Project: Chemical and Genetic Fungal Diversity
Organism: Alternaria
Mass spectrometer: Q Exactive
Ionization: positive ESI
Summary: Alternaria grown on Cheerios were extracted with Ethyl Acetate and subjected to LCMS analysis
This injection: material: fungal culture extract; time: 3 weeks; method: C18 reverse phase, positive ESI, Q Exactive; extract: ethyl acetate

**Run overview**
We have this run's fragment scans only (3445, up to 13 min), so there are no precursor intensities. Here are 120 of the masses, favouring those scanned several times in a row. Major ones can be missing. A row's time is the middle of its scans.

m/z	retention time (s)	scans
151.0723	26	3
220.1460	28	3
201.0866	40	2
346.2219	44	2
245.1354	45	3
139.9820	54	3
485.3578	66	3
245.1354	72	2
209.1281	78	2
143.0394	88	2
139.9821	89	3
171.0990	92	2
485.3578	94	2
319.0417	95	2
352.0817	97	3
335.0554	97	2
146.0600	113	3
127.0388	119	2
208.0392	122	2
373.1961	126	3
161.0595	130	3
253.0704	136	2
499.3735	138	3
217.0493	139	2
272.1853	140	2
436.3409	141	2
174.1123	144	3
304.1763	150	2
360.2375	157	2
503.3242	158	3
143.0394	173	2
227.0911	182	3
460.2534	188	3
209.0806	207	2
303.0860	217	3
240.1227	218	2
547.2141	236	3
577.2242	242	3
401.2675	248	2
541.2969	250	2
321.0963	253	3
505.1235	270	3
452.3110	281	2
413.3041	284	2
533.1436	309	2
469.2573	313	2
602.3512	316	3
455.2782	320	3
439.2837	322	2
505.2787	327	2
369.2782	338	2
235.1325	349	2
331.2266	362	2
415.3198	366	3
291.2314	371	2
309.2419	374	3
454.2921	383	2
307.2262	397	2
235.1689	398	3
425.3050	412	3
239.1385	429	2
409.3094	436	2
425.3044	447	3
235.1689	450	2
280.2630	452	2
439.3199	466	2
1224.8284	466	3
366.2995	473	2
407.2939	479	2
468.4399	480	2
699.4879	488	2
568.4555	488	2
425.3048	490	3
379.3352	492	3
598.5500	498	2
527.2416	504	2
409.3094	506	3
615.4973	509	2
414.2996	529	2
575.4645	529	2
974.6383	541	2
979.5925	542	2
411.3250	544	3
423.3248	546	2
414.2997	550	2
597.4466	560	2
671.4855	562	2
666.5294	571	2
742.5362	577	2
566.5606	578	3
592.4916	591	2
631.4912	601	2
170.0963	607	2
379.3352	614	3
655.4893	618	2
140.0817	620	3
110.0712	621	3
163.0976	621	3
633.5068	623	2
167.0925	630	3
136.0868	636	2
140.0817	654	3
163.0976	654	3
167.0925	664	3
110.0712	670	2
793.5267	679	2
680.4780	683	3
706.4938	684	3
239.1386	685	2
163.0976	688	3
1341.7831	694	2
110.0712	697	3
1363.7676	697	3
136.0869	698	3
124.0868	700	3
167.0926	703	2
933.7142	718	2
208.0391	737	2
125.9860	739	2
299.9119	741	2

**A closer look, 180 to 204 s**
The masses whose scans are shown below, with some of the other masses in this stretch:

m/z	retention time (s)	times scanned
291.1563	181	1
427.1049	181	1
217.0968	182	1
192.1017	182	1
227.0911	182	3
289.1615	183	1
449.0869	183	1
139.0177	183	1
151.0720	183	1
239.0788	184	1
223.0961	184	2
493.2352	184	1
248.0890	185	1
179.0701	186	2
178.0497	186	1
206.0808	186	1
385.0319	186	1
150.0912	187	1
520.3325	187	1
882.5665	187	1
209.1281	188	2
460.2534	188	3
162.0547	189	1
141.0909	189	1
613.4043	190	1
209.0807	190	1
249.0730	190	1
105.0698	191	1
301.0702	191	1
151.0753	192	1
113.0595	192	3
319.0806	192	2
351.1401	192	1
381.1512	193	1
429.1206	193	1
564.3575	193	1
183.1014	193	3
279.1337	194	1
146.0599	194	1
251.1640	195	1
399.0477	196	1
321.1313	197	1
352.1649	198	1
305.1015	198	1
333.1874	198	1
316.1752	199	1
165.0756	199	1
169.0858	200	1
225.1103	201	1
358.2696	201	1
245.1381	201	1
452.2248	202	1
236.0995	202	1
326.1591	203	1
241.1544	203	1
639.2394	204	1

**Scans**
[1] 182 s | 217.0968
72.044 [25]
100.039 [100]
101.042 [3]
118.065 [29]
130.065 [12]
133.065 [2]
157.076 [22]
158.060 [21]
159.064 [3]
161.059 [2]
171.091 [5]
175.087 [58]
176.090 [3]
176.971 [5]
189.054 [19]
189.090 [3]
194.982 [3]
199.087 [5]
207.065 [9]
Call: Likely N-Acetyl-beta-oxotryptamine, CC(=O)NCC(=O)c1c[nH]c2ccccc12 (C12H12N2O2, [M+H]+). Likely class: Indoles and derivatives.
Peaks:
- 199.087: C12H11N2O+
- 175.087: C10H11N2O+
- 171.091: C11H11N2+
- 158.060: C10H8NO+ (piece *CC(=O)c1c[nH]c2ccccc12)
- 157.076: C10H9N2+
- 130.065: C9H8N+ indolylmethyl (quinolinium)
- 118.065: C8H8N+ (piece *c1c[nH]c2ccccc12)
- 100.039: C4H6NO2+ (piece *C(=O)CNC(C)=O)
- 72.044: C3H6NO+
Structure candidates for C12H12N2O2 [M+H]+, most likely first:
- N-Acetyl-beta-oxotryptamine, CC(=O)NCC(=O)c1c[nH]c2ccccc12 70%
- N-[(1S)-1-(1H-indol-3-yl)-2-oxoethyl]acetamide, CC(=O)NC(C=O)c1c[nH]c2ccccc12 4%
- none of these 26%

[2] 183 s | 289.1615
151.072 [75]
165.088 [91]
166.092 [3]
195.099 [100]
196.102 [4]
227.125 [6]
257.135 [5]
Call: Tentatively COCN(CO)c1nc(N)nc(N(COC)COC)n1 (C10H20N6O4, [M+H]+). Likely class: Organooxygen compounds.
Peaks:
- 257.135: C9H17N6O3+
- 227.125: C8H15N6O2+
- 195.099: C7H11N6O+
Structure candidates for C10H20N6O4 [M+H]+, most likely first:
- COCN(CO)c1nc(N)nc(N(COC)COC)n1 50%
- COCNc1nc(NCOC)nc(N(CO)COC)n1 13%
- none of these 37%

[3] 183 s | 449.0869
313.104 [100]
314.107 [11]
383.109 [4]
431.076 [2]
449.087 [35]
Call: Tentatively Cyclosulfoxicurvularin, CC1CCCC2C(C(=O)c3c(O)cc(O)cc3CC(=O)O1)C(O)(C(=O)O)C[S+]2[O-] (C19H22O9S, [M+Na]+).
Peaks:
- 449.087: C19H22NaO9S+ (precursor)
- 383.109: C19H20NaO7+
- 313.104: C16H18NaO5+
Structure candidates for C19H22O9S [M+Na]+, most likely first:
- Cyclosulfoxicurvularin, CC1CCCC2C(C(=O)c3c(O)cc(O)cc3CC(=O)O1)C(O)(C(=O)O)C[S+]2[O-] 68%
- CC1CCCC(S(=O)CC(=O)C(=O)O)CC(=O)c2c(O)cc(O)cc2CC(=O)O1 (in silico) 3%
- none of these 29%

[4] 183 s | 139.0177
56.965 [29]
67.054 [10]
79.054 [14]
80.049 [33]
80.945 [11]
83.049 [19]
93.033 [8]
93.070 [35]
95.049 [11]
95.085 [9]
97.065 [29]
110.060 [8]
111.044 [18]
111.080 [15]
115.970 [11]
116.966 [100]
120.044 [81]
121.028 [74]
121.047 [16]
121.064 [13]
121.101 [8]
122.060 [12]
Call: No confident match or formula.

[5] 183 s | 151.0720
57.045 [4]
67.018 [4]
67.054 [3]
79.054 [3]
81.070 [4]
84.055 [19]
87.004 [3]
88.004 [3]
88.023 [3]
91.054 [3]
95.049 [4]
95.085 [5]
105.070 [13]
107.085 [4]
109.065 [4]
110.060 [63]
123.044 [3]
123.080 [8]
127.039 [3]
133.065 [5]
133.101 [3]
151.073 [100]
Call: Fragments with one fitting formula: 110.060 C6H8NO+, 109.065 C7H9O+, 95.085 C7H11+, 95.049 C6H7O+, 84.055 C3H6N3+, 81.070 C6H9+, 67.054 C5H7+, 57.045 C2H5N2+.

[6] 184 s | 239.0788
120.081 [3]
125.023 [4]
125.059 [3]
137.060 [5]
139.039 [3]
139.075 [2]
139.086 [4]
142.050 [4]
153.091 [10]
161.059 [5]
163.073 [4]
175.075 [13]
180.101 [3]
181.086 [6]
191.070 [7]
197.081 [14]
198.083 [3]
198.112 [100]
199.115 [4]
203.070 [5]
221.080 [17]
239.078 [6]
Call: Comes out with scan 1, and the two masses fit one molecule, C12H12N2O2, as [M+H]+ there and [M+Na]+ here. That would make the ion C12H12N2NaO2+.

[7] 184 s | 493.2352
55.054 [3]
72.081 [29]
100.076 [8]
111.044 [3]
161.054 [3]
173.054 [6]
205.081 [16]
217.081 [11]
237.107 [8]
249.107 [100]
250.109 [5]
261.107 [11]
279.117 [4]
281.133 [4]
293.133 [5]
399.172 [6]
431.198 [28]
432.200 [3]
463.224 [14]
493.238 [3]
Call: Precursor loses CH2O to 463.224. Fragments with one fitting formula: 100.076 C5H10NO+, 72.081 C4H10N+.

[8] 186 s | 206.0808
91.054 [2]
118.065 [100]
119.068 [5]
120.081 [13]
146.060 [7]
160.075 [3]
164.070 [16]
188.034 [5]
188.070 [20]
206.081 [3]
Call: Likely formula C11H11NO3 ([M+H]+, ion C11H12NO3+).
Peaks:
- 206.081: C11H12NO3+ (precursor)
- 188.070: C11H10NO2+
- 164.070: C9H10NO2+
- 146.060: C9H8NO+
- 120.081: C8H10N+
- 118.065: C8H8N+
Structure candidates, most likely first:
- 2-acetamido-3-phenylprop-2-enoic acid, CC(=O)NC(=Cc1ccccc1)C(=O)O as [M+H]+ 30%
- 2-acetamido-3-hydroxy-3-phenylpropanoic acid, CC(=O)NC(C(=O)O)C(O)c1ccccc1 as [M+H-H2O]+ 4%
- 3-acetamido-2-phenylprop-2-enoic acid, CC(=O)NC=C(C(=O)O)c1ccccc1 as [M+H]+ 3%
- none of these 63%

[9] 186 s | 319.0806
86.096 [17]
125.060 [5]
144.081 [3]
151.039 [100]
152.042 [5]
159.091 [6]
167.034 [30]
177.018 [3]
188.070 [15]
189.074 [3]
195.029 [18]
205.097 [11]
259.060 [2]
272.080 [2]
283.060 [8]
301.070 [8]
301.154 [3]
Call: Fragments with one fitting formula: 125.060 C7H9O2+, 86.096 C5H12N+. Possible markers: 86.096 (leucine or isoleucine immonium).

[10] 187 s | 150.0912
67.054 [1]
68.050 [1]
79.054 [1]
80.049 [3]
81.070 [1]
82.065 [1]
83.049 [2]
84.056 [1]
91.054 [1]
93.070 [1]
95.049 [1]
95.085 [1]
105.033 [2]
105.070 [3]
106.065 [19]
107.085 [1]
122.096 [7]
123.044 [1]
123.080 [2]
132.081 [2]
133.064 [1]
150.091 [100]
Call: Ion formula C9H12NO+; adduct and structure open.
Peaks:
- 150.091: C9H12NO+ (precursor)
- 133.064: C9H9O+
- 132.081: C9H10N+
- 123.080: C8H11O+
- 122.096: C8H12N+
- 107.085: C8H11+
- 106.065: C7H8N+
- 105.070: C8H9+
- 105.033: C7H5O+
- 95.085: C7H11+
- 95.049: C6H7O+
- 93.070: C7H9+
- 91.054: C7H7+
- 83.049: C5H7O+
- 82.065: C5H8N+
- 81.070: C6H9+
- 80.049: C5H6N+
- 79.054: C6H7+
- 68.050: C4H6N+
- 67.054: C5H7+

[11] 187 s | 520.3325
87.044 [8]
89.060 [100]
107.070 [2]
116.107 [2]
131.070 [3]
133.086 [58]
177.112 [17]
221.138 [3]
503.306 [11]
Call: Level 2: undecaethylene glycol | C22H46O12 | [M+NH4]+ | OCCOCCOCCOCCOCCOCCOCCOCCOCCOCCOCCO. (Organooxygen compounds).
Peaks:
- 503.306: C22H47O12+
- 221.138: C10H21O5+ (piece *CCOCCOCCOCCOCCO)
- 177.112: C8H17O4+ (piece *CCOCCOCCOCCO)
- 133.086: C6H13O3+ (piece *CCOCCOCCO)
- 131.070: C6H11O3+
- 89.060: C4H9O2+ (piece *CCOCCO)
- 87.044: C4H7O2+

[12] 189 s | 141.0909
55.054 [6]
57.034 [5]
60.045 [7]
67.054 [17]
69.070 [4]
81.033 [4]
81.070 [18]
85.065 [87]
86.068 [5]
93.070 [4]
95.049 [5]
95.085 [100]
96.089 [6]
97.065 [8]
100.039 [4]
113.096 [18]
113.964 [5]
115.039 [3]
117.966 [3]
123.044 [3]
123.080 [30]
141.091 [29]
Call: Ion formula C8H13O2+; adduct and structure open.
Peaks:
- 141.091: C8H13O2+ (precursor)
- 123.080: C8H11O+
- 113.096: C7H13O+
- 97.065: C6H9O+
- 95.085: C7H11+
- 95.049: C6H7O+
- 85.065: C5H9O+
- 81.070: C6H9+
- 81.033: C5H5O+
- 67.054: C5H7+
- 57.034: C3H5O+
- 55.054: C4H7+

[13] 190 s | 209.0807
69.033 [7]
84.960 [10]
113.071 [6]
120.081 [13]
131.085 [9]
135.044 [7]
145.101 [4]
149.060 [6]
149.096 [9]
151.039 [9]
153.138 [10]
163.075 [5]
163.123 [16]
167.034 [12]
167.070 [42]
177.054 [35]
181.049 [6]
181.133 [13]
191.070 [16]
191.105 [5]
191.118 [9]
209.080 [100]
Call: Precursor loses H2O to 191.070, CH4O to 177.054, C2H2O to 167.070, C3H6 to 167.034. Fragments with one fitting formula: 149.096 C10H13O+, 131.085 C10H11+, 113.071 C5H9N2O+, 69.033 C4H5O+.

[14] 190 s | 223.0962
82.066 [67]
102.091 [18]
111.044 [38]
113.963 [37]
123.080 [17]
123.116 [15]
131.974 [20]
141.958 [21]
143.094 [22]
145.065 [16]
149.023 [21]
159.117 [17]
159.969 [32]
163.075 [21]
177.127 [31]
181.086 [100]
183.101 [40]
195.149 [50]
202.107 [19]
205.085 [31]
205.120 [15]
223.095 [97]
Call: Precursor loses H2O to 205.085, C2H2O to 181.086, C2H4O2 to 163.075. Fragments with one fitting formula: 123.080 C8H11O+, 111.044 C6H7O2+, 102.091 C5H12NO+.

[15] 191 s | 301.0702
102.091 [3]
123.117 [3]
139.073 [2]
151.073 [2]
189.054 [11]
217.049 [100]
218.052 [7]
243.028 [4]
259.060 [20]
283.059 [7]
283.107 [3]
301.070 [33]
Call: Ion formula C16H13O6+; adduct and structure open.
Peaks:
- 301.070: C16H13O6+ (precursor)
- 283.059: C16H11O5+
- 259.060: C14H11O5+
- 243.028: C13H7O5+
- 217.049: C12H9O4+
- 189.054: C11H9O3+

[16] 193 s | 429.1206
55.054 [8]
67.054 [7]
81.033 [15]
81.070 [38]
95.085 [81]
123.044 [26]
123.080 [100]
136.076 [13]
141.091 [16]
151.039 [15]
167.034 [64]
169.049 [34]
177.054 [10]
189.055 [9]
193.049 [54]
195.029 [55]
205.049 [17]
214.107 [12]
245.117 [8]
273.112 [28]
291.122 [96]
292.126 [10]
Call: Likely formula C19H24O9S ([M+H]+, ion C19H25O9S+). Likely class: Macrolides and analogues.
Peaks:
- 291.122: C16H19O5+
- 273.112: C16H17O4+
- 245.117: C15H17O3+
- 205.049: C11H9O4+
- 195.029: C9H7O5+
- 193.049: C10H9O4+
- 189.055: C11H9O3+
- 177.054: C10H9O3+
- 169.049: C8H9O4+
- 167.034: C8H7O4+
- 151.039: C8H7O3+
- 141.091: C8H13O2+
- 123.080: C8H11O+
- 123.044: C7H7O2+
- 95.085: C7H11+
- 81.070: C6H9+
- 81.033: C5H5O+
- 67.054: C5H7+
- 55.054: C4H7+

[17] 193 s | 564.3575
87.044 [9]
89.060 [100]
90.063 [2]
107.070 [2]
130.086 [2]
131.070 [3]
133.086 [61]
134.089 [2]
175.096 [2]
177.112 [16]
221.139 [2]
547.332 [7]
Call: dodecaethylene glycol, C24H50O13, [M+NH4]+, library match (level 2). SMILES OCCOCCOCCOCCOCCOCCOCCOCCOCCOCCOCCOCCO. Class: Organic oxygen compounds / Organooxygen compounds.
Peaks:
- 547.332: C24H51O13+
- 221.139: C10H21O5+ (piece *CCOCCOCCOCCOCCO)
- 177.112: C8H17O4+ (piece *CCOCCOCCOCCO)
- 175.096: C8H15O4+
- 133.086: C6H13O3+ (piece *CCOCCOCCO)
- 131.070: C6H11O3+
- 89.060: C4H9O2+ (piece *CCOCCO)
- 87.044: C4H7O2+

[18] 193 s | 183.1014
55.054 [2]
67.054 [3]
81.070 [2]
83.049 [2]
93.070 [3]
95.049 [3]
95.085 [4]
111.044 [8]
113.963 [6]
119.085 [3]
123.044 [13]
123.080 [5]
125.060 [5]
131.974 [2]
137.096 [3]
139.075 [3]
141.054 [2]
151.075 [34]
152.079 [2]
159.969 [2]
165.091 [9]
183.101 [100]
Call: Ion formula C10H15O3+; adduct and structure open.
Peaks:
- 183.101: C10H15O3+ (precursor)
- 165.091: C10H13O2+
- 151.075: C9H11O2+
- 141.054: C7H9O3+
- 139.075: C8H11O2+
- 137.096: C9H13O+
- 125.060: C7H9O2+
- 123.080: C8H11O+
- 123.044: C7H7O2+
- 119.085: C9H11+
- 111.044: C6H7O2+
- 95.085: C7H11+
- 95.049: C6H7O+
- 93.070: C7H9+
- 83.049: C5H7O+
- 81.070: C6H9+
- 67.054: C5H7+
- 55.054: C4H7+

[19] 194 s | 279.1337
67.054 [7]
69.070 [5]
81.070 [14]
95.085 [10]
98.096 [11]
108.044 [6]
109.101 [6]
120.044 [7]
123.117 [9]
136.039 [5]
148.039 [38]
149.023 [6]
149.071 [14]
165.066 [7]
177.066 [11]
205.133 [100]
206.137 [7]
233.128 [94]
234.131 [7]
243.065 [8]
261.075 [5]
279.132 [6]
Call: Ion formula probably C14H19N2O4+.
Peaks:
- 279.132: C14H19N2O4+ (precursor)
- 233.128: C13H17N2O2+
- 205.133: C12H17N2O+
- 177.066: C9H9N2O2+
- 165.066: C8H9N2O2+
- 149.071: C8H9N2O+
- 149.023: C8H5O3+
- 148.039: C8H6NO2+
- 136.039: C7H6NO2+
- 123.117: C9H15+
- 120.044: C7H6NO+
- 109.101: C8H13+
- 108.044: C6H6NO+
- 98.096: C6H12N+
- 95.085: C7H11+
- 81.070: C6H9+
- 69.070: C5H9+
- 67.054: C5H7+

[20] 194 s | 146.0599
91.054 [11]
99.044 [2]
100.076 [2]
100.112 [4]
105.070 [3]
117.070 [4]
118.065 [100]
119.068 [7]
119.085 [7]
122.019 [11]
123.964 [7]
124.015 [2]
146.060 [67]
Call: Ion formula C9H8NO+; adduct and structure open. Likely class: Indoles and derivatives.
Peaks:
- 146.060: C9H8NO+ (precursor)
- 118.065: C8H8N+
- 91.054: C7H7+

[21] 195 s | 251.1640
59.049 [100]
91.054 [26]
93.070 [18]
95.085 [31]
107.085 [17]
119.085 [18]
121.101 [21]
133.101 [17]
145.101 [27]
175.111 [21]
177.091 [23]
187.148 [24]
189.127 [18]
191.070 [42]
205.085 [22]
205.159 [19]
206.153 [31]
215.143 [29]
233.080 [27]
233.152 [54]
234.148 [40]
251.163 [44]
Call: Likely formula C15H22O3 ([M+H]+, ion C15H23O3+).
Peaks:
- 251.163: C15H23O3+ (precursor)
- 233.152: C15H21O2+
- 215.143: C15H19O+
- 205.159: C14H21O+
- 189.127: C13H17O+
- 187.148: C14H19+
- 177.091: C11H13O2+
- 175.111: C12H15O+
- 145.101: C11H13+
- 133.101: C10H13+
- 119.085: C9H11+
- 107.085: C8H11+
- 95.085: C7H11+
- 93.070: C7H9+
- 91.054: C7H7+
- 59.049: C3H7O+

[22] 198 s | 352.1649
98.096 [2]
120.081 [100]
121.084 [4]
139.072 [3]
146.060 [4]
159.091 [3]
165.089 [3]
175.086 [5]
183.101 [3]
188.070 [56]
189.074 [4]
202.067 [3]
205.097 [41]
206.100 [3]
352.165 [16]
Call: Putatively H-phe-trp-oh (C20H21N3O3, [M+H]+): NC(Cc1ccccc1)C(=O)NC(Cc1c[nH]c2ccccc12)C(=O)O. Class: Organic acids and derivatives > Carboxylic acids and derivatives.
Peaks:
- 352.165: C20H22N3O3+ (precursor)
- 205.097: C11H13N2O2+ (piece *NC(Cc1c[nH]c2ccccc12)C(=O)O)
- 188.070: C11H10NO2+ (piece *C(Cc1c[nH]c2ccccc12)C(=O)O)
- 175.086: C10H11N2O+
- 159.091: C10H11N2+ tryptophan immonium
- 146.060: C9H8NO+
- 120.081: C8H10N+ phenylalanine immonium

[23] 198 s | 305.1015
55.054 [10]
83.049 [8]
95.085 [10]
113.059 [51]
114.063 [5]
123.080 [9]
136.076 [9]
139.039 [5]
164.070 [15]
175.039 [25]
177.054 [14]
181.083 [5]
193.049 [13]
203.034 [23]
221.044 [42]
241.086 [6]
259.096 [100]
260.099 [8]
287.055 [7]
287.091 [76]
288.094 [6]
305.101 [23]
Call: Ion formula C16H17O6+; adduct and structure open.
Peaks:
- 305.101: C16H17O6+ (precursor)
- 287.091: C16H15O5+
- 259.096: C15H15O4+
- 241.086: C15H13O3+
- 221.044: C11H9O5+
- 203.034: C11H7O4+
- 193.049: C10H9O4+
- 177.054: C10H9O3+
- 175.039: C10H7O3+
- 139.039: C7H7O3+
- 123.080: C8H11O+
- 113.059: C6H9O2+
- 95.085: C7H11+
- 83.049: C5H7O+
- 55.054: C4H7+

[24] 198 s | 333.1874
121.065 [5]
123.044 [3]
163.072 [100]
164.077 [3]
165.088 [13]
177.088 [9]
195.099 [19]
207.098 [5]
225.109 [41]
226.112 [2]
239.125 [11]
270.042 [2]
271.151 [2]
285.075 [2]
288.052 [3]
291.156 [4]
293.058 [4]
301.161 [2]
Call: Likely formula C12H24N6O5 ([M+H]+, ion C12H25N6O5+).
Peaks:
- 239.125: C9H15N6O2+
- 177.088: C7H9N6+
- 165.088: C6H9N6+
- 163.072: C6H7N6+
- 121.065: C8H9O+
Structure candidates for C12H24N6O5 [M+H]+, most likely first:
- COCN(COC)c1nc(NCO)nc(N(COC)COC)n1 47%
- COCNc1nc(N(CO)COC)nc(N(COC)COC)n1 30%
- none of these 23%

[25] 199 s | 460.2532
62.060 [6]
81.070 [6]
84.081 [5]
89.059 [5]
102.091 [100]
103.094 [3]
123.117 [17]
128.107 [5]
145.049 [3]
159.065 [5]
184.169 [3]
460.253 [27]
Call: Ion formula probably C22H38NO9+. A better scan would help confirm this.
Peaks:
- 460.253: C22H38NO9+ (precursor)
- 159.065: C7H11O4+
- 128.107: C7H14NO+
- 123.117: C9H15+
- 102.091: C5H12NO+
- 89.059: C4H9O2+
- 84.081: C5H10N+
- 81.070: C6H9+
- 62.060: C2H8NO+
Structure candidates for C22H37NO9 [M+H]+, most likely first:
- COC(=O)CCC(=O)OCCOC(=O)CCC(=O)OCCN1C(C)(C)CC(O)CC1(C)C (in silico) 11%
- none of these 89%

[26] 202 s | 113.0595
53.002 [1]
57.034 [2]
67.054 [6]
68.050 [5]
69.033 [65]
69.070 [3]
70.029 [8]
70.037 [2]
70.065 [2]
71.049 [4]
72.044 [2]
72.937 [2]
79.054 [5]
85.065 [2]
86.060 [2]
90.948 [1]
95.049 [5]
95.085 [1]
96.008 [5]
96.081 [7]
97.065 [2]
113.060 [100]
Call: Tentatively (Hydroxyethyl)methacrylate, C=C(C)C(=O)OCCO (C6H10O3, [M+H-H2O]+).
Peaks:
- 113.060: C6H9O2+ (precursor)
- 95.049: C6H7O+
- 71.049: C4H7O+
- 69.070: C5H9+
- 69.033: C4H5O+
- 67.054: C5H7+
Structure candidates for C6H10O3 [M+H-H2O]+, most likely first:
- (Hydroxyethyl)methacrylate, C=C(C)C(=O)OCCO 66%
- none of these 34%

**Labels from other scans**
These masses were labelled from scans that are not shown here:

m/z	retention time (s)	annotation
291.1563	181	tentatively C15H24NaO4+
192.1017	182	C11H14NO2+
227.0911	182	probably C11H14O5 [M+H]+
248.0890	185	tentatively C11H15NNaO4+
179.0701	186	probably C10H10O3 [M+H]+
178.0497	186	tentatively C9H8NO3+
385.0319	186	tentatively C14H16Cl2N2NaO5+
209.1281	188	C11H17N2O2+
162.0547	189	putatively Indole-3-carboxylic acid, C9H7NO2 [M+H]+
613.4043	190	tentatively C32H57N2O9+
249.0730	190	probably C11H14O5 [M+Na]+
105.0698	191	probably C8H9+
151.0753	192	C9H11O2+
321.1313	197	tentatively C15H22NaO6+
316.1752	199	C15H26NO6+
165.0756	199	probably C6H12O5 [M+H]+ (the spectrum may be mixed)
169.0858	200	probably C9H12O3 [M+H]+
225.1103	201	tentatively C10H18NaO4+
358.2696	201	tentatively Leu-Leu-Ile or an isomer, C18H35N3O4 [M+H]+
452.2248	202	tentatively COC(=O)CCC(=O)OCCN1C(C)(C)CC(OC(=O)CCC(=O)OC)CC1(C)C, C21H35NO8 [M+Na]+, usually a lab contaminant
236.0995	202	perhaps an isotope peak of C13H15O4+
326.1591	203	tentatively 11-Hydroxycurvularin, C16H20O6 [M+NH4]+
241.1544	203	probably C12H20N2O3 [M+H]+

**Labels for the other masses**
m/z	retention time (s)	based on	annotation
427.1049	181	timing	probably [M+H]+ of the molecule that gives 449.0869 (tentatively Cyclosulfoxicurvularin)
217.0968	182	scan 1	likely N-Acetyl-beta-oxotryptamine, C12H12N2O2 [M+H]+
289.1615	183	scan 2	tentatively COCN(CO)c1nc(N)nc(N(COC)COC)n1, C10H20N6O4 [M+H]+, usually a lab contaminant
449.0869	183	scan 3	tentatively Cyclosulfoxicurvularin, C19H22O9S [M+Na]+
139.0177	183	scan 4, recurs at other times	unknown (perhaps background, or a peak's tail)
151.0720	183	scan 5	unknown
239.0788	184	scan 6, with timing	probably [M+Na]+ of the molecule that gives 217.0968 (likely N-Acetyl-beta-oxotryptamine)
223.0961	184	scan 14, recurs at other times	unknown (perhaps background, or a peak's tail)
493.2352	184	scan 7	unknown
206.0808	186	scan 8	probably C11H11NO3 [M+H]+
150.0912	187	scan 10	C9H12NO+
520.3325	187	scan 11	putatively undecaethylene glycol, C22H46O12 [M+NH4]+, usually a lab contaminant
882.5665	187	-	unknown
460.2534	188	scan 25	tentatively C22H38NO9+
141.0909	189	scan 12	C8H13O2+
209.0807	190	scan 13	unknown
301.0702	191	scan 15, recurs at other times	C16H13O6+ (perhaps background, or a peak's tail)
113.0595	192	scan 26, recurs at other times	tentatively (Hydroxyethyl)methacrylate, C6H10O3 [M+H-H2O]+, usually a lab contaminant (perhaps background, or a peak's tail)
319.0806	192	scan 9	unknown
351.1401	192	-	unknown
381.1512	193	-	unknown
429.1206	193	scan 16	probably C19H24O9S [M+H]+
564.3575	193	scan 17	putatively dodecaethylene glycol, C24H50O13 [M+NH4]+, usually a lab contaminant
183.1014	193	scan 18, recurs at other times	C10H15O3+ (perhaps background, or a peak's tail)
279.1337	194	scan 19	tentatively C14H19N2O4+
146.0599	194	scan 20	C9H8NO+
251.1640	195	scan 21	probably C15H22O3 [M+H]+
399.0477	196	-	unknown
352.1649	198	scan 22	putatively H-phe-trp-oh, C20H21N3O3 [M+H]+
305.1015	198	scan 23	C16H17O6+
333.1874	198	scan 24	probably C12H24N6O5 [M+H]+
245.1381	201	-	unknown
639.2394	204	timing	probably [2M+Na]+ of the molecule that gives 326.1591 (tentatively 11-Hydroxycurvularin)

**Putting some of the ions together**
- At 182 s, 2 masses probably come from one molecule, likely N-Acetyl-beta-oxotryptamine (C12H12N2O2): 217.0968 [M+H]+ and 239.0788 [M+Na]+.
- At 183 s, 2 masses probably come from one molecule, tentatively Cyclosulfoxicurvularin (C19H22O9S): 449.0869 [M+Na]+ and 427.1049 [M+H]+.
- At 203 s, 2 masses probably come from one molecule, tentatively 11-Hydroxycurvularin (C16H20O6): 326.1591 [M+NH4]+ and 639.2394 [2M+Na]+.